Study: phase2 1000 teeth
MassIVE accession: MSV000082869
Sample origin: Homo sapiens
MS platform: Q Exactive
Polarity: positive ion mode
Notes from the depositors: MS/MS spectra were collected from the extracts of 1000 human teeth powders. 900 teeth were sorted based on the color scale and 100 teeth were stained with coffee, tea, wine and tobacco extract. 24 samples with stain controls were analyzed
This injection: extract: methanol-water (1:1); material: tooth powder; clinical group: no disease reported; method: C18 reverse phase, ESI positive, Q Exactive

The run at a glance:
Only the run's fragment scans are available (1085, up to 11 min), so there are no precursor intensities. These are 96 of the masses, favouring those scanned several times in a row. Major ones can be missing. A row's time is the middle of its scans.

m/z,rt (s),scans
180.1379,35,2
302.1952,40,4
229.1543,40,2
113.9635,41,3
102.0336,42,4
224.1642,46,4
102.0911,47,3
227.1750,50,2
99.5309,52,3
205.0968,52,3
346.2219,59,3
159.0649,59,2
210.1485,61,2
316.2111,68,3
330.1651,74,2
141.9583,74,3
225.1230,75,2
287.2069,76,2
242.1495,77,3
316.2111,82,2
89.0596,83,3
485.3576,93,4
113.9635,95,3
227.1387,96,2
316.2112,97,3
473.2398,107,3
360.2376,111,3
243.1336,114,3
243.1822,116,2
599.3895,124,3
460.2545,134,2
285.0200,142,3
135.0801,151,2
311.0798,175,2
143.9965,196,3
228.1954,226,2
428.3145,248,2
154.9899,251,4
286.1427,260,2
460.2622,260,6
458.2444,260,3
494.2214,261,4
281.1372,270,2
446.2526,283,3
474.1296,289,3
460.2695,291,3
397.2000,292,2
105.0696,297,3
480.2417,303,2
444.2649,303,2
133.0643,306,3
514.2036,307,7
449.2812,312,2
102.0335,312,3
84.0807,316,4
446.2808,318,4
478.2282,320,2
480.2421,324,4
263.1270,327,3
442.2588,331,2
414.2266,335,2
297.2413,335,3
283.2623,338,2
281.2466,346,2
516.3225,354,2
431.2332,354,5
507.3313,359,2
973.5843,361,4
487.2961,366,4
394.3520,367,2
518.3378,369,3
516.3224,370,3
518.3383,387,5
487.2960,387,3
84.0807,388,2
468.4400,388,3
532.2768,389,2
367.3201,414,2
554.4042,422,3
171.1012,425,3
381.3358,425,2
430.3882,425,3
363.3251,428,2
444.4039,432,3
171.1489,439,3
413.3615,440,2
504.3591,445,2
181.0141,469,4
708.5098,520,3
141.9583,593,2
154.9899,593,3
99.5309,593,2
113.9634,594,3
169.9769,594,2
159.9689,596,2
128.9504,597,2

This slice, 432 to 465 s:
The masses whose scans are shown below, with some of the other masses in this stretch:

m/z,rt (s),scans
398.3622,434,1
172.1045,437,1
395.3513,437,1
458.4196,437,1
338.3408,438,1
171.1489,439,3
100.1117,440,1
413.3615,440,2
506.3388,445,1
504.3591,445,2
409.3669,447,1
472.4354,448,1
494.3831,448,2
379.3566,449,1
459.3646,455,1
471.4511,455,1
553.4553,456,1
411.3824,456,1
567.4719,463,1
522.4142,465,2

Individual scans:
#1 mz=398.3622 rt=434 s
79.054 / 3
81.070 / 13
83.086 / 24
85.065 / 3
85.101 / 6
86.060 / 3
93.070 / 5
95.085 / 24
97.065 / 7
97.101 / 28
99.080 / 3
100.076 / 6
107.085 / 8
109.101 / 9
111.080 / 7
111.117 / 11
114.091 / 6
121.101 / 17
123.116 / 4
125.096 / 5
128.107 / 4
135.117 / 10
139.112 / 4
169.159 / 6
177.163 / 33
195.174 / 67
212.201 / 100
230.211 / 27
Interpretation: Ion C24H48NO3+, likely [M+H]+ of C24H47NO3; structure open. Likely class: Fatty Acyls.
Assigned peaks: 81.070 C6H9+ | 83.086 C6H11+ | 85.101 C6H13+ | 93.070 C7H9+ | 95.085 C7H11+ | 97.065 C6H9O+ | 97.101 C7H13+ | 100.076 C5H10NO+ | 107.085 C8H11+ | 109.101 C8H13+ | 111.080 C7H11O+ | 111.117 C8H15+ | 114.091 C6H12NO+ | 121.101 C9H13+ | 125.096 C8H13O+ | 128.107 C7H14NO+ | 135.117 C10H15+ | 139.112 C9H15O+ | 169.159 C11H21O+ | 177.163 C13H21+ | 195.174 C13H23O+ | 212.201 C13H26NO+ | 230.211 C13H28NO2+
Possible structures for C24H47NO3 [M+H]+ (probability): 0.11 CCCCCCCCCCC(=O)OC(CCCCCCCCCC)CC(N)=O (in silico) | 0.89 something else

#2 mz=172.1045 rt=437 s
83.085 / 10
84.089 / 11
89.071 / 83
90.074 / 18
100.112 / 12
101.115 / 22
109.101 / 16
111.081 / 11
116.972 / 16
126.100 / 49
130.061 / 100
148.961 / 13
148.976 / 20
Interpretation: Composition C9H15O3+; not identified further. The selected precursor is its M+1 isotope peak.

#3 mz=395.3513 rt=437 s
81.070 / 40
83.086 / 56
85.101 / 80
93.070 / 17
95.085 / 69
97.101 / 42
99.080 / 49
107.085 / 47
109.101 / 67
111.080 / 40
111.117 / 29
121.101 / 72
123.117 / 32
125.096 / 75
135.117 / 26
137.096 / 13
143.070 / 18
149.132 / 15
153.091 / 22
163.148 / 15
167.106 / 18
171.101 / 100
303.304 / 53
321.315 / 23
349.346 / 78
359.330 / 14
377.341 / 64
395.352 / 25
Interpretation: Composition C25H47O3+; not identified further.
Assigned peaks: 81.070 C6H9+ | 83.086 C6H11+ | 85.101 C6H13+ | 93.070 C7H9+ | 95.085 C7H11+ | 97.101 C7H13+ | 99.080 C6H11O+ | 107.085 C8H11+ | 109.101 C8H13+ | 111.080 C7H11O+ | 111.117 C8H15+ | 121.101 C9H13+ | 123.117 C9H15+ | 125.096 C8H13O+ | 135.117 C10H15+ | 137.096 C9H13O+ | 143.070 C7H11O3+ | 149.132 C11H17+ | 153.091 C9H13O2+ | 163.148 C12H19+ | 167.106 C10H15O2+ | 171.101 C9H15O3+ | 303.304 C22H39+ (loss of C3H8O3) | 321.315 C22H41O+ (loss of C3H6O2) | 349.346 C24H45O+ (loss of CH2O2) | 359.330 C25H43O+ (loss of 2 H2O) | 377.341 C25H45O2+ (loss of H2O) | 395.352 C25H47O3+ precursor

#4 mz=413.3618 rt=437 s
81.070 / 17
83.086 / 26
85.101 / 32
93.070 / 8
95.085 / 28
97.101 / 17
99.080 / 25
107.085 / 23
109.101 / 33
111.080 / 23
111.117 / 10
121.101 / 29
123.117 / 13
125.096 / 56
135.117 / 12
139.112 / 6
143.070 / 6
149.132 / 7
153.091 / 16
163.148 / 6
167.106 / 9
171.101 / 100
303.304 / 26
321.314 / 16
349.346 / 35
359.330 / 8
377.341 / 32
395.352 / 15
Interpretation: Ion C25H49O4+, likely [M+H]+ of C25H48O4; structure open.
Assigned peaks: 81.070 C6H9+ | 83.086 C6H11+ | 85.101 C6H13+ | 93.070 C7H9+ | 95.085 C7H11+ | 97.101 C7H13+ | 99.080 C6H11O+ | 107.085 C8H11+ | 109.101 C8H13+ | 111.080 C7H11O+ | 111.117 C8H15+ | 121.101 C9H13+ | 123.117 C9H15+ | 125.096 C8H13O+ | 135.117 C10H15+ | 139.112 C9H15O+ | 143.070 C7H11O3+ | 149.132 C11H17+ | 153.091 C9H13O2+ | 163.148 C12H19+ | 167.106 C10H15O2+ | 171.101 C9H15O3+ | 303.304 C22H39+ | 321.314 C22H41O+ (loss of C3H8O3) | 349.346 C24H45O+ (loss of CH2O2 + H2O) | 359.330 C25H43O+ (loss of 3 H2O) | 377.341 C25H45O2+ (loss of 2 H2O) | 395.352 C25H47O3+ (loss of H2O)

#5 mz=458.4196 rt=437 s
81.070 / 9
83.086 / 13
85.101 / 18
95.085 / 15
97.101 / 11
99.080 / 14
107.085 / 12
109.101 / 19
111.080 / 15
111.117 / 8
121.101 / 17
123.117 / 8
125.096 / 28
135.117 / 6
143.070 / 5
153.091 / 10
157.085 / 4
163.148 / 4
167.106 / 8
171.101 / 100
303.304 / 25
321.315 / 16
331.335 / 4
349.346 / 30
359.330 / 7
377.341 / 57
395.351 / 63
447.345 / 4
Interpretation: Ion C27H56NO4+, likely [M+NH4]+ of C27H52O4; structure open.
Assigned peaks: 81.070 C6H9+ | 83.086 C6H11+ | 85.101 C6H13+ | 95.085 C7H11+ | 97.101 C7H13+ | 99.080 C6H11O+ | 107.085 C8H11+ | 109.101 C8H13+ | 111.080 C7H11O+ | 111.117 C8H15+ | 121.101 C9H13+ | 123.117 C9H15+ | 125.096 C8H13O+ | 135.117 C10H15+ | 143.070 C7H11O3+ | 153.091 C9H13O2+ | 157.085 C8H13O3+ | 163.148 C12H19+ | 167.106 C10H15O2+ | 171.101 C9H15O3+ | 331.335 C24H43+ | 349.346 C24H45O+ | 359.330 C25H43O+ | 377.341 C25H45O2+ | 395.351 C25H47O3+

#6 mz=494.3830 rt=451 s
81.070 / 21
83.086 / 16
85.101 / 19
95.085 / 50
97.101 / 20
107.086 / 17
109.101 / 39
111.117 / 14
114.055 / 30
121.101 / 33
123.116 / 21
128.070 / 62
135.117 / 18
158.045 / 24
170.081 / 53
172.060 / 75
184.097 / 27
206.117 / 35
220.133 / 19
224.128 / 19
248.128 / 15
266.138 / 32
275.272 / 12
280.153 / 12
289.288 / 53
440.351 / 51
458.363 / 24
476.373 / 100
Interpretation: Ion C29H52NO5+, likely [M+H]+ of C29H51NO5; structure open.
Assigned peaks: 81.070 C6H9+ | 83.086 C6H11+ | 85.101 C6H13+ | 95.085 C7H11+ | 97.101 C7H13+ | 107.086 C8H11+ | 109.101 C8H13+ | 111.117 C8H15+ | 114.055 C5H8NO2+ | 121.101 C9H13+ | 123.116 C9H15+ | 128.070 C6H10NO2+ | 135.117 C10H15+ | 158.045 C6H8NO4+ | 170.081 C8H12NO3+ | 172.060 C7H10NO4+ | 184.097 C9H14NO3+ | 206.117 C12H16NO2+ | 220.133 C13H18NO2+ | 224.128 C12H18NO3+ | 248.128 C14H18NO3+ | 266.138 C14H20NO4+ | 275.272 C20H35+ | 280.153 C15H22NO4+ | 289.288 C21H37+ | 440.351 C29H46NO2+ (loss of 3 H2O) | 458.363 C29H48NO3+ (loss of 2 H2O) | 476.373 C29H50NO4+ (loss of H2O)

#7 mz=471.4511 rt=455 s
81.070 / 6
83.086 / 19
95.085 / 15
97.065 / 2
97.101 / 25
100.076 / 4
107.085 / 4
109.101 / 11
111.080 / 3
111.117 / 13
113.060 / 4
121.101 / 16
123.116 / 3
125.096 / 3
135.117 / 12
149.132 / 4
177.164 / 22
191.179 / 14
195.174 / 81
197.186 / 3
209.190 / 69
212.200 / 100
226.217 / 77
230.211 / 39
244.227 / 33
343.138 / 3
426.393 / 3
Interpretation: Ion formula probably C28H59N2O3+.
Assigned peaks: 81.070 C6H9+ | 83.086 C6H11+ | 95.085 C7H11+ | 97.101 C7H13+ | 109.101 C8H13+ | 111.117 C8H15+ | 121.101 C9H13+ | 135.117 C10H15+ | 149.132 C11H17+ | 177.164 C13H21+ | 191.179 C14H23+ | 195.174 C13H23O+ | 209.190 C14H25O+ | 212.200 C13H26NO+ | 226.217 C14H28NO+ | 230.211 C13H28NO2+ | 244.227 C14H30NO2+

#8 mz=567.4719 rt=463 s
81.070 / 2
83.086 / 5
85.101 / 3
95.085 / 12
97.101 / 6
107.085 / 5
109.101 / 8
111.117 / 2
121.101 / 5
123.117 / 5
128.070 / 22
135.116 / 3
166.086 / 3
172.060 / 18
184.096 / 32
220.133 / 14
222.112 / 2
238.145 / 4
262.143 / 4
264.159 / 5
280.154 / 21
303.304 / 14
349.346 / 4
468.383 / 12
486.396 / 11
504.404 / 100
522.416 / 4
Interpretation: Ion C33H63N2O5+, likely [M+NH4]+ of C33H59NO5; structure open.
Assigned peaks: 83.086 C6H11+ | 95.085 C7H11+ | 97.101 C7H13+ | 107.085 C8H11+ | 109.101 C8H13+ | 121.101 C9H13+ | 123.117 C9H15+ | 128.070 C6H10NO2+ | 172.060 C7H10NO4+ | 184.096 C9H14NO3+ | 220.133 C13H18NO2+ | 262.143 C15H20NO3+ | 264.159 C15H22NO3+ | 280.154 C15H22NO4+ | 303.304 C22H39+ | 468.383 C31H50NO2+ | 504.404 C31H54NO4+

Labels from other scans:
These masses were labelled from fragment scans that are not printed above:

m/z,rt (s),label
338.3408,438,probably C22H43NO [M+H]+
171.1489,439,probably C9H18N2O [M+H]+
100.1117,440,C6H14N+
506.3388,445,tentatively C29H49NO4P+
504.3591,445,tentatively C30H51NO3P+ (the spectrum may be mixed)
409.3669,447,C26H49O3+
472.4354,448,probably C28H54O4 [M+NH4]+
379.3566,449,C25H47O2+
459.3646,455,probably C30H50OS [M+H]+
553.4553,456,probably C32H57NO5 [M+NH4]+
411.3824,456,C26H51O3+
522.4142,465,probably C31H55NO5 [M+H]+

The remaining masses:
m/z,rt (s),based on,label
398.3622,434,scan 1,probably C24H47NO3 [M+H]+
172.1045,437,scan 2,perhaps an isotope peak of C9H15O3+
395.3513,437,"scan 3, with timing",probably [M+H-H2O]+ of the molecule that gives 413.3615 (C25H48O4)
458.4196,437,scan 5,probably C27H52O4 [M+NH4]+
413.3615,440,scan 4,probably C25H48O4 [M+H]+
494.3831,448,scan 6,probably C29H51NO5 [M+H]+
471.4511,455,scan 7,tentatively C28H59N2O3+
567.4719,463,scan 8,probably C33H59NO5 [M+NH4]+

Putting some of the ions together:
- At 440 s, 2 masses probably come from one molecule, C25H48O4: 413.3615 [M+H]+ and 395.3513 [M+H-H2O]+.